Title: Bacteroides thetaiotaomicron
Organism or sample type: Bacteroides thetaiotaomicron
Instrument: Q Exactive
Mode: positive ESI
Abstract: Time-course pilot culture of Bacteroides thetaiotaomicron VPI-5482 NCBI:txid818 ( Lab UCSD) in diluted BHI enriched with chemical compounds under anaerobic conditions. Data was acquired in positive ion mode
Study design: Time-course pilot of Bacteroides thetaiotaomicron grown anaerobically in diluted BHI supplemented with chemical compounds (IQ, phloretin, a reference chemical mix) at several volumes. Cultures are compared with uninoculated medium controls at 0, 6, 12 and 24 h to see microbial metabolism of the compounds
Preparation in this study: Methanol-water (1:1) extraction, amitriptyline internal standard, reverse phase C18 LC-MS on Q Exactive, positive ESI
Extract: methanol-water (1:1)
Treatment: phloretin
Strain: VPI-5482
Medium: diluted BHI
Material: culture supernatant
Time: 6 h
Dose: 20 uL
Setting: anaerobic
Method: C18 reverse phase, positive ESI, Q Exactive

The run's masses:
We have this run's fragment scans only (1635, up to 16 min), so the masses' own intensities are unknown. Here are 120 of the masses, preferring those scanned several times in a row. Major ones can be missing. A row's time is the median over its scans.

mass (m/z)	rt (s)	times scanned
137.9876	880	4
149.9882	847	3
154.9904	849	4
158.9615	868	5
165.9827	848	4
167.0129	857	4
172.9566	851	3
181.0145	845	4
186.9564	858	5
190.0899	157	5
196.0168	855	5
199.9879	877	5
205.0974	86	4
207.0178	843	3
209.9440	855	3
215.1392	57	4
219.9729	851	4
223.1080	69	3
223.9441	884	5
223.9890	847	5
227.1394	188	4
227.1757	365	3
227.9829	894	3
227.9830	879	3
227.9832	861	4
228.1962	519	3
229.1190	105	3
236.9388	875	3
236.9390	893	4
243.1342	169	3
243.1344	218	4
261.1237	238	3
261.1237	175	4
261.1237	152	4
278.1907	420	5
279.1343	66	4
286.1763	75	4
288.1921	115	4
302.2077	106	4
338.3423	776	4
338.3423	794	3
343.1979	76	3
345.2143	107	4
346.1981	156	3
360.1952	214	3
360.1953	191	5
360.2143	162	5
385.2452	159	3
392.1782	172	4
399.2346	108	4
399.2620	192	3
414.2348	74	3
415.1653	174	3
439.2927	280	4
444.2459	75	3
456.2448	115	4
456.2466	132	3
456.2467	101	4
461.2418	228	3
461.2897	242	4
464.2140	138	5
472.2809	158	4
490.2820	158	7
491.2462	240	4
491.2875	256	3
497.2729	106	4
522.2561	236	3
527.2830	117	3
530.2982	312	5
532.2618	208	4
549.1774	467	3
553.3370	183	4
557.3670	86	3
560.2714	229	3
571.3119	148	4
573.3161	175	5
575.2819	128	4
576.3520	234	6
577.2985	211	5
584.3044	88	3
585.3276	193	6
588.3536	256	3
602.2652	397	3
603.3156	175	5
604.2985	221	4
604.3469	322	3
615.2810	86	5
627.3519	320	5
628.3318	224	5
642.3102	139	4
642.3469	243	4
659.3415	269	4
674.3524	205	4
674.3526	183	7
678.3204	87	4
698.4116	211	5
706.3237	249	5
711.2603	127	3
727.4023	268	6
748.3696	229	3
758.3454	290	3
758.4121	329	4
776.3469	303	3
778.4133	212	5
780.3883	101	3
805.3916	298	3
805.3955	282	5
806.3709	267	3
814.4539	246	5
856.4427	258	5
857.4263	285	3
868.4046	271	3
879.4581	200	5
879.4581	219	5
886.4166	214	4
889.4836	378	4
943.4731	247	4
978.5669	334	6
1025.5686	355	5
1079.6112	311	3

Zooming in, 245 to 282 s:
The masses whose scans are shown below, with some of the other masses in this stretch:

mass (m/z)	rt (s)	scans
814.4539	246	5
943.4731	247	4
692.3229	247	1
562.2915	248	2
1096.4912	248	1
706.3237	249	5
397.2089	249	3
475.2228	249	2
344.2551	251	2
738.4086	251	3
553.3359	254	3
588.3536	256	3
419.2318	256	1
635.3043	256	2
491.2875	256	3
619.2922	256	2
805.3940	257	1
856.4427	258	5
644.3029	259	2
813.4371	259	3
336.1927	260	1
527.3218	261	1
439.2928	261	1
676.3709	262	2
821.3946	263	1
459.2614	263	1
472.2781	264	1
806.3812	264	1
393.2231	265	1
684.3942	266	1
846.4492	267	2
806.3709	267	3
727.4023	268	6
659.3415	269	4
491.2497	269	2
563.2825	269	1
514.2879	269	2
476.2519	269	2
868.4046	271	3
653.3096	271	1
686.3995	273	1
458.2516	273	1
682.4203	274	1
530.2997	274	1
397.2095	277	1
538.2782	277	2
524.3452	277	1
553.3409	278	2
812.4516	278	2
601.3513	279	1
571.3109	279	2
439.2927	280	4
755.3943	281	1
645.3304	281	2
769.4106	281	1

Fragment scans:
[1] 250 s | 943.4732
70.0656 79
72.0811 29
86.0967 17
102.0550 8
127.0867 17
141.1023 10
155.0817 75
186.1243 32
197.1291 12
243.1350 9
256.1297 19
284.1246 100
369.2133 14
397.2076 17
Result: Ion C40H67N10O16+, likely [M+H]+ of C40H66N10O16; structure open.
Peak assignments:
- 70.0656 C4H8N+
- 72.0811 C4H10N+
- 86.0967 C5H12N+
- 102.0550 C4H8NO2+
- 127.0867 C6H11N2O+
- 141.1023 C7H13N2O+
- 155.0817 C7H11N2O2+
- 186.1243 C8H16N3O2+
- 197.1291 C10H17N2O2+

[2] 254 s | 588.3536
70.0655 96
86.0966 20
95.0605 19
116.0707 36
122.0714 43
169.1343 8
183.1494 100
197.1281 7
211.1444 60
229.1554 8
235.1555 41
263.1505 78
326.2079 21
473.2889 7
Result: Tentative composition C29H46N7O6+. This scan alone may not settle the call.
Peak assignments:
- 70.0655 C4H8N+
- 86.0966 C5H12N+
- 95.0605 C5H7N2+
- 116.0707 C5H10NO2+
- 122.0714 C6H8N3+
- 169.1343 C9H17N2O+
- 183.1494 C10H19N2O+
- 197.1281 C10H17N2O2+
- 211.1444 C11H19N2O2+
- 229.1554 C11H21N2O3+
- 235.1555 C12H19N4O+
- 263.1505 C13H19N4O2+

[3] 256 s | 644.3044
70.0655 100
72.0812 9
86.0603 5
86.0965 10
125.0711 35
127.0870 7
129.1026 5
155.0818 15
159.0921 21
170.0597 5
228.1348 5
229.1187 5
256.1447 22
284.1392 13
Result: Ion C30H42N7O9+, likely [M+H]+ of C30H41N7O9; structure open.
Candidates for C30H41N7O9 [M+H]+, with the chance of each:
- 0.19 CC(C)C(NC(=O)C(CCC(N)=O)NC(=O)C(CC(=O)O)NC(=O)C(Cc1c[nH]c2ccccc12)NC(=O)C1CCCN1)C(=O)O (in silico)
- 0.81 not listed
Peak assignments:
- 70.0655 C4H8N+
- 72.0812 C4H10N+
- 86.0603 C4H8NO+
- 86.0965 C5H12N+
- 125.0711 C6H9N2O+
- 127.0870 C6H11N2O+
- 129.1026 C6H13N2O+
- 155.0818 C7H11N2O2+
- 159.0921 C10H11N2+
- 170.0597 C11H8NO+
- 228.1348 C10H18N3O3+
- 229.1187 C10H17N2O4+
- 256.1447 C15H18N3O+
- 284.1392 C16H18N3O2+

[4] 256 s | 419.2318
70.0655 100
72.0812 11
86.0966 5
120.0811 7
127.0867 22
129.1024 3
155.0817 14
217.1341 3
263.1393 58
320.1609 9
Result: Tentative composition C18H35N4O5S+. This spectrum alone may not be enough to confirm it.
Peak assignments:
- 70.0655 C4H8N+
- 72.0812 C4H10N+
- 86.0966 C5H12N+
- 120.0811 C8H10N+
- 127.0867 C6H11N2O+
- 155.0817 C7H11N2O2+

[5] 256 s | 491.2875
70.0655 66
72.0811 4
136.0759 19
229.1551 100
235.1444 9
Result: Tentative composition C25H39N4O6+.
Peak assignments:
- 70.0655 C4H8N+
- 136.0759 C8H10NO+
- 229.1551 C11H21N2O3+
- 235.1444 C13H19N2O2+

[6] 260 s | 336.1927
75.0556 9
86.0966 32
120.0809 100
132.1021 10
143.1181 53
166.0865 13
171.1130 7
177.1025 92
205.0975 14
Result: Tentatively Gly-Leu-Phe, CC(C)CC(NC(=O)CN)C(=O)NC(Cc1ccccc1)C(=O)O or a related isomer (C17H25N3O4, [M+H]+).
Candidates for C17H25N3O4 [M+H]+, with the chance of each:
- 0.29 Gly-Leu-Phe, CC(C)CC(NC(=O)CN)C(=O)NC(Cc1ccccc1)C(=O)O
- 0.05 Gly-Phe-Leu, CC(C)CC(NC(=O)C(Cc1ccccc1)NC(=O)CN)C(=O)O
- 0.05 Gly-Phe-Ile, CCC(C)C(NC(=O)C(Cc1ccccc1)NC(=O)CN)C(=O)O
- 0.05 Gly-Ile-Phe, CCC(C)C(NC(=O)CN)C(=O)NC(Cc1ccccc1)C(=O)O
- 0.56 not listed
Peak assignments:
- 75.0556 C2H7N2O+
- 86.0966 C5H12N+
- 120.0809 C8H10N+
- 132.1021 C6H14NO2+
- 143.1181 C7H15N2O+
- 166.0865 C9H12NO2+
- 171.1130 C8H15N2O2+
- 177.1025 C10H13N2O+
- 205.0975 C11H13N2O2+

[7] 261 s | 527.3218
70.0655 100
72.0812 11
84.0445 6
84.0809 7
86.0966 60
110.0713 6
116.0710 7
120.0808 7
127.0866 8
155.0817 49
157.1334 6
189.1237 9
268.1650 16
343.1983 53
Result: Ion C24H43N6O7+, likely [M+H]+ of C24H42N6O7; structure open. Class: Polypeptides.
Peak assignments:
- 70.0655 C4H8N+
- 72.0812 C4H10N+
- 84.0445 C4H6NO+
- 84.0809 C5H10N+
- 86.0966 C5H12N+
- 110.0713 C5H8N3+
- 116.0710 C5H10NO2+
- 120.0808 C8H10N+
- 127.0866 C6H11N2O+
- 155.0817 C7H11N2O2+
- 157.1334 C8H17N2O+
- 189.1237 C8H17N2O3+
- 268.1650 C13H22N3O3+
- 343.1983 C15H27N4O5+

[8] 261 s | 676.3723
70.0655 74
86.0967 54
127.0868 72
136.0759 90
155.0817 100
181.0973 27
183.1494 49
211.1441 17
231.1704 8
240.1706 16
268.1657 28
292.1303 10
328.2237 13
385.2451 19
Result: By mass alone: 155.0817 C7H11N2O2+, 136.0759 C8H10NO+, 127.0868 C6H11N2O+, 86.0967 C5H12N+, 70.0655 C4H8N+.

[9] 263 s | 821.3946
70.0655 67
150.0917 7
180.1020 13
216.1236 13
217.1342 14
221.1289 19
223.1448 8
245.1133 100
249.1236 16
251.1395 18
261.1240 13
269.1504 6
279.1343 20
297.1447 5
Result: Tentative composition C38H57N6O14+.
Peak assignments:
- 70.0655 C4H8N+
- 150.0917 C9H12NO+
- 180.1020 C10H14NO2+
- 216.1236 C10H18NO4+
- 217.1342 C13H17N2O+
- 221.1289 C12H17N2O2+
- 223.1448 C12H19N2O2+
- 245.1133 C10H17N2O5+
- 249.1236 C13H17N2O3+
- 251.1395 C13H19N2O3+
- 261.1240 C14H17N2O3+
- 279.1343 C14H19N2O4+
- 297.1447 C14H21N2O5+

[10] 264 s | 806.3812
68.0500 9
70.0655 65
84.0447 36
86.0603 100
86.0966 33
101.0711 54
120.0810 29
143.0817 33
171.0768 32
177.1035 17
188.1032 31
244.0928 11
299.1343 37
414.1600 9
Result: By mass alone: 171.0768 C7H11N2O3+, 143.0817 C6H11N2O2+, 120.0810 C8H10N+, 101.0711 C4H9N2O+, 86.0966 C5H12N+, 86.0603 C4H8NO+, 84.0447 C4H6NO+, 70.0655 C4H8N+, 68.0500 C4H6N+.

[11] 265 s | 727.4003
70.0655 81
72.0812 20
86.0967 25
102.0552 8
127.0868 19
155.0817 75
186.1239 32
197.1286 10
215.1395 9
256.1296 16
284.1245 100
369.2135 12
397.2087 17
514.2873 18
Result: Tentative composition C32H55N8O11+.
Peak assignments:
- 70.0655 C4H8N+
- 72.0812 C4H10N+
- 86.0967 C5H12N+
- 102.0552 C4H8NO2+
- 127.0868 C6H11N2O+
- 155.0817 C7H11N2O2+
- 186.1239 C8H16N3O2+
- 197.1286 C10H17N2O2+
- 215.1395 C10H19N2O3+
- 256.1296 C11H18N3O4+
- 514.2873 C23H40N5O8+

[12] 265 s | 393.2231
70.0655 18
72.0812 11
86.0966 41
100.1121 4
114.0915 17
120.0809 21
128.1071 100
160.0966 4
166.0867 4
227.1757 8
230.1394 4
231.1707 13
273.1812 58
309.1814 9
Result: Ion C17H33N2O8+, likely [M+H]+ of C17H32N2O8; structure open. Class: Carboxylic acids and derivatives.
Peak assignments:
- 70.0655 C4H8N+
- 72.0812 C4H10N+
- 86.0966 C5H12N+
- 100.1121 C6H14N+
- 114.0915 C6H12NO+
- 120.0809 C8H10N+
- 128.1071 C7H14NO+
- 160.0966 C7H14NO3+
- 227.1757 C12H23N2O2+
- 230.1394 C11H20NO4+
- 231.1707 C11H23N2O3+
- 273.1812 C13H25N2O4+
- 309.1814 C16H25N2O4+

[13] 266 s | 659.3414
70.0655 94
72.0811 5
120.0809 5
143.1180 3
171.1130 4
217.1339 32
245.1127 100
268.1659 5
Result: Likely CC(NC(=O)C(N)C(C)C)C(=O)N1CCCC1C(=O)NC(Cc1ccccc1)C(=O)N1CCCC1C(=O)NC(CCC(=O)O)C(=O)O or a close isomer (C32H46N6O9, [M+H]+). Class: Carboxylic acids and derivatives.
Peak assignments:
- 70.0655 C4H8N+
- 72.0811 C4H10N+
- 120.0809 C8H10N+
- 171.1130 C8H15N2O2+
- 217.1339 C13H17N2O+
- 245.1127 C10H17N2O5+
- 268.1659 C13H22N3O3+

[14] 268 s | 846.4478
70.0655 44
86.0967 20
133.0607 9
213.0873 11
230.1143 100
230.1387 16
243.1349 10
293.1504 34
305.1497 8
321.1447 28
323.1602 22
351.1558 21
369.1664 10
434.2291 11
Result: By mass alone: 86.0967 C5H12N+, 70.0655 C4H8N+.

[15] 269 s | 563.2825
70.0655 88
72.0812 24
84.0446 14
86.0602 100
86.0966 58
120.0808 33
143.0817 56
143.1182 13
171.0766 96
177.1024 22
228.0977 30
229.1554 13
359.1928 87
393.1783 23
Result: Ion C26H39N6O8+, likely [M+H]+ of C26H38N6O8; structure open. This scan alone may not settle the call.
Peak assignments:
- 70.0655 C4H8N+
- 72.0812 C4H10N+
- 84.0446 C4H6NO+
- 86.0602 C4H8NO+
- 86.0966 C5H12N+
- 120.0808 C8H10N+
- 143.0817 C6H11N2O2+
- 143.1182 C7H15N2O+
- 171.0766 C7H11N2O3+
- 177.1024 C10H13N2O+
- 228.0977 C9H14N3O4+
- 229.1554 C11H21N2O3+
- 359.1928 C15H27N4O6+
- 393.1783 C18H25N4O6+

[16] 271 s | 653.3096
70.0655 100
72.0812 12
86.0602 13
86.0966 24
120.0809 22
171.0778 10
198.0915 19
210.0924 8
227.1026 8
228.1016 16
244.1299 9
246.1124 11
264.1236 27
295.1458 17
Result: By mass alone: 120.0809 C8H10N+, 86.0966 C5H12N+, 86.0602 C4H8NO+, 72.0812 C4H10N+, 70.0655 C4H8N+.

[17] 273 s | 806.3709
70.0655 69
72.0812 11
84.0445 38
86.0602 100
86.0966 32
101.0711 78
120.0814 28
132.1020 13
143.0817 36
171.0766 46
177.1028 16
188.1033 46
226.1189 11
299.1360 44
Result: By mass alone: 171.0766 C7H11N2O3+, 143.0817 C6H11N2O2+, 132.1020 C6H14NO2+, 120.0814 C8H10N+, 101.0711 C4H9N2O+, 86.0966 C5H12N+, 86.0602 C4H8NO+, 84.0445 C4H6NO+, 72.0812 C4H10N+, 70.0655 C4H8N+.

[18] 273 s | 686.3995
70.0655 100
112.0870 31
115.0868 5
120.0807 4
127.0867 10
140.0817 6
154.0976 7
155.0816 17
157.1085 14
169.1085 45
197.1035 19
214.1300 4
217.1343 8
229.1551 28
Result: Tentatively CCC(C)C(NC(=O)C1CCCN1C(=O)C(Cc1ccccc1)NC(=O)C1CCCN1C(=O)CNC(=O)C(N)CCCNC(=N)N)C(=O)O or a related isomer (C33H51N9O7, [M+H]+). Class: Polypeptides.
Peak assignments:
- 70.0655 C4H8N+
- 112.0870 C5H10N3+
- 115.0868 C5H11N2O+
- 120.0807 C8H10N+
- 127.0867 C6H11N2O+
- 140.0817 C6H10N3O+
- 154.0976 C7H12N3O+
- 155.0816 C7H11N2O2+
- 157.1085 C6H13N4O+
- 169.1085 C7H13N4O+
- 197.1035 C8H13N4O2+
- 217.1343 C13H17N2O+
- 229.1551 C11H21N2O3+

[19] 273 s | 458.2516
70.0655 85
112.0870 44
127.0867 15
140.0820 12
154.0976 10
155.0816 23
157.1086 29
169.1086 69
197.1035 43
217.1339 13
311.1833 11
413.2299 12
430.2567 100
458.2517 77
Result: Tentative composition C22H32N7O4+. Class: Carboxylic acids and derivatives.
Candidates for C22H31N7O4 [M+H]+, with the chance of each:
- 0.08 N=C(N)NCCCC1NC(=O)CNC(=O)C2CCCN2C(=O)C(Cc2ccccc2)NC1=O (in silico)
- 0.04 N=C(N)NCCCC1NC(=O)C(Cc2ccccc2)NC(=O)C2CCCN2C(=O)CNC1=O (in silico)
- 0.88 not listed
Peak assignments:
- 70.0655 C4H8N+
- 112.0870 C5H10N3+
- 127.0867 C6H11N2O+
- 140.0820 C6H10N3O+
- 154.0976 C7H12N3O+
- 155.0816 C7H11N2O2+
- 157.1086 C6H13N4O+
- 169.1086 C7H13N4O+
- 197.1035 C8H13N4O2+
- 217.1339 C13H17N2O+
- 311.1833 C13H23N6O3+
- 413.2299 C21H29N6O3+ (CH3NO lost)
- 430.2567 C21H32N7O3+ (CO lost)
- 458.2517 precursor

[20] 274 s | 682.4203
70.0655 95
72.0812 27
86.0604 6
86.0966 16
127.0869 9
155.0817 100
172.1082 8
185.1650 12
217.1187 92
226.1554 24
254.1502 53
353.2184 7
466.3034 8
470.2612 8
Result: By mass alone: 172.1082 C7H14N3O2+, 155.0817 C7H11N2O2+, 127.0869 C6H11N2O+, 86.0966 C5H12N+, 86.0604 C4H8NO+, 72.0812 C4H10N+, 70.0655 C4H8N+.

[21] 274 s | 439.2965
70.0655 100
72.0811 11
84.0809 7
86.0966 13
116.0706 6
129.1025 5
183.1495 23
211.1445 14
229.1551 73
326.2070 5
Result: Tentative formulas, best first: C27H39N2O3+ 0.73. The first would be C27H38N2O3 as [M+H]+. Under C27H39N2O3+: peaks explained: 229.1551 C11H21N2O3+, 211.1445 C11H19N2O2+, 183.1495 C10H19N2O+, 129.1025 C6H13N2O+, 116.0706 C5H10NO2+, 86.0966 C5H12N+, 84.0809 C5H10N+, 72.0811 C4H10N+, 70.0655 C4H8N+.

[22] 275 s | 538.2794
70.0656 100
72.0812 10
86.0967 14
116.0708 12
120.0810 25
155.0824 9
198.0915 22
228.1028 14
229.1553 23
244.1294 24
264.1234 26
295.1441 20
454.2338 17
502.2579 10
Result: Tentative composition C26H40N3O9+.
Candidates for C26H39N3O9 [M+H]+, with the chance of each:
- 0.06 CC(C)CC(NC(=O)C1CCCN1C(=O)C(Cc1ccccc1)NCC(=O)C(O)C(O)C(O)CO)C(=O)O (in silico)
- 0.05 CCC(C)C(NC(=O)C1CCCN1C(=O)C(Cc1ccccc1)NCC(=O)C(O)C(O)C(O)CO)C(=O)O (in silico)
- 0.89 not listed
Peak assignments:
- 70.0656 C4H8N+
- 72.0812 C4H10N+
- 86.0967 C5H12N+
- 116.0708 C5H10NO2+
- 120.0810 C8H10N+
- 155.0824 C7H11N2O2+
- 198.0915 C13H12NO+
- 228.1028 C14H14NO2+
- 229.1553 C11H21N2O3+
- 244.1294 C10H18N3O4+
- 264.1234 C14H18NO4+
- 295.1441 C18H19N2O2+
- 454.2338 C25H32N3O5+

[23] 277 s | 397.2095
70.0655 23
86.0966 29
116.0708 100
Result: Ion C18H29N4O6+, likely [M+H]+ of C18H28N4O6; structure open. Class: Polypeptides.
Candidates for C18H28N4O6 [M+H]+, with the chance of each:
- 0.14 CC(C)CC(NC(=O)CNC(=O)C1CCC(=O)N1)C(=O)N1CCCC1C(=O)O (in silico)
- 0.06 CCC(C)C(NC(=O)CNC(=O)C1CCC(=O)N1)C(=O)N1CCCC1C(=O)O (in silico)
- 0.80 not listed
Peak assignments:
- 70.0655 C4H8N+
- 86.0966 C5H12N+
- 116.0708 C5H10NO2+

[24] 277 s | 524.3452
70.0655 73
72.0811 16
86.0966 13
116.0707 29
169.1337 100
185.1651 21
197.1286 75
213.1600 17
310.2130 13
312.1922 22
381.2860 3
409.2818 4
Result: Tentatively CC(C)CC(NC(=O)C(N)C(C)C)C(=O)N1CCCC1C(=O)NC(C(=O)N1CCCC1C(=O)O)C(C)C or a related isomer (C26H45N5O6, [M+H]+). Class: Polypeptides.
Peak assignments:
- 70.0655 C4H8N+
- 72.0811 C4H10N+
- 86.0966 C5H12N+
- 116.0707 C5H10NO2+
- 169.1337 C9H17N2O+
- 185.1651 C10H21N2O+
- 197.1286 C10H17N2O2+
- 213.1600 C11H21N2O2+
- 310.2130 C16H28N3O3+
- 312.1922 C15H26N3O4+

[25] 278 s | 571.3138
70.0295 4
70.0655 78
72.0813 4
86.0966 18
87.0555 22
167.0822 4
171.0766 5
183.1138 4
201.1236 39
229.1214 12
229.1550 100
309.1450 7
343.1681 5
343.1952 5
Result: Tentative formulas, best first: C30H43N4O7+ 0.08. By mass alone: 87.0555 C3H7N2O+, 86.0966 C5H12N+, 70.0655 C4H8N+.

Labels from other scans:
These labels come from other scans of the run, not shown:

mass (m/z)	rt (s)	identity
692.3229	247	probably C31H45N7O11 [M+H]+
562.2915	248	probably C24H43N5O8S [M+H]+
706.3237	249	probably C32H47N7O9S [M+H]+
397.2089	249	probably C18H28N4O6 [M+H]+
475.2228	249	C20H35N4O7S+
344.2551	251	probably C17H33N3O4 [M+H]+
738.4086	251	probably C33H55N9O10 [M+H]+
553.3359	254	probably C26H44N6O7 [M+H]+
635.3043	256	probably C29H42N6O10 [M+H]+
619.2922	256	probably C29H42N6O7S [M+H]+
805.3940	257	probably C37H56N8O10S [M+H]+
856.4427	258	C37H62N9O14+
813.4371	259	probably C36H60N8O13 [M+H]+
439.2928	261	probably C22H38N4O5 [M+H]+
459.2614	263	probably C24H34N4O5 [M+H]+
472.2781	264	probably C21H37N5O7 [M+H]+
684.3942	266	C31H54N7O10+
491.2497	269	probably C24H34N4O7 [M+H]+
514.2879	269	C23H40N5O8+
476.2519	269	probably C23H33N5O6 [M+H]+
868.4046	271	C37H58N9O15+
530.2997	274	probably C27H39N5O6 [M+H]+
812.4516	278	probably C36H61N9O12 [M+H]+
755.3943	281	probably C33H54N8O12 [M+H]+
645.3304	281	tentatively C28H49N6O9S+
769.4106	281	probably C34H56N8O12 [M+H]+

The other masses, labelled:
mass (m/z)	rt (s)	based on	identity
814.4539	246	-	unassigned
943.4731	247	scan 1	probably C40H66N10O16 [M+H]+
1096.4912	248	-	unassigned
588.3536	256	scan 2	tentatively C29H46N7O6+
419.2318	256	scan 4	tentatively C18H35N4O5S+
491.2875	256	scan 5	tentatively C25H39N4O6+
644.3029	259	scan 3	probably C30H41N7O9 [M+H]+
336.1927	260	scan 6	tentatively Gly-Leu-Phe or an isomer, C17H25N3O4 [M+H]+
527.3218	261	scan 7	probably C24H42N6O7 [M+H]+
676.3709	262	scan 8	unassigned
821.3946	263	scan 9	tentatively C38H57N6O14+
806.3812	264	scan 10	unassigned
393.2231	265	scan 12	probably C17H32N2O8 [M+H]+
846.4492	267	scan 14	unassigned
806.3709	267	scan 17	unassigned
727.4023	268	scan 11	tentatively C32H55N8O11+
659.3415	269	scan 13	likely CC(NC(=O)C(N)C(C)C)C(=O)N1CCCC1C(=O)NC(Cc1ccccc1)C(=O)N1CCCC1C(=O)NC(CCC(=O)O)C(=O)O or an isomer, C32H46N6O9 [M+H]+
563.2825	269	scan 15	probably C26H38N6O8 [M+H]+
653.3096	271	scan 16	unassigned
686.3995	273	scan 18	tentatively CCC(C)C(NC(=O)C1CCCN1C(=O)C(Cc1ccccc1)NC(=O)C1CCCN1C(=O)CNC(=O)C(N)CCCNC(=N)N)C(=O)O or an isomer, C33H51N9O7 [M+H]+
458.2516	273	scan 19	tentatively C22H32N7O4+
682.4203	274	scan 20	unassigned
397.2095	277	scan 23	probably C18H28N4O6 [M+H]+
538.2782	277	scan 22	tentatively C26H40N3O9+
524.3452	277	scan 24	tentatively CC(C)CC(NC(=O)C(N)C(C)C)C(=O)N1CCCC1C(=O)NC(C(=O)N1CCCC1C(=O)O)C(C)C or an isomer, C26H45N5O6 [M+H]+
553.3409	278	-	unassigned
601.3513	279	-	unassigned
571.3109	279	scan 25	unassigned
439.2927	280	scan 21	unassigned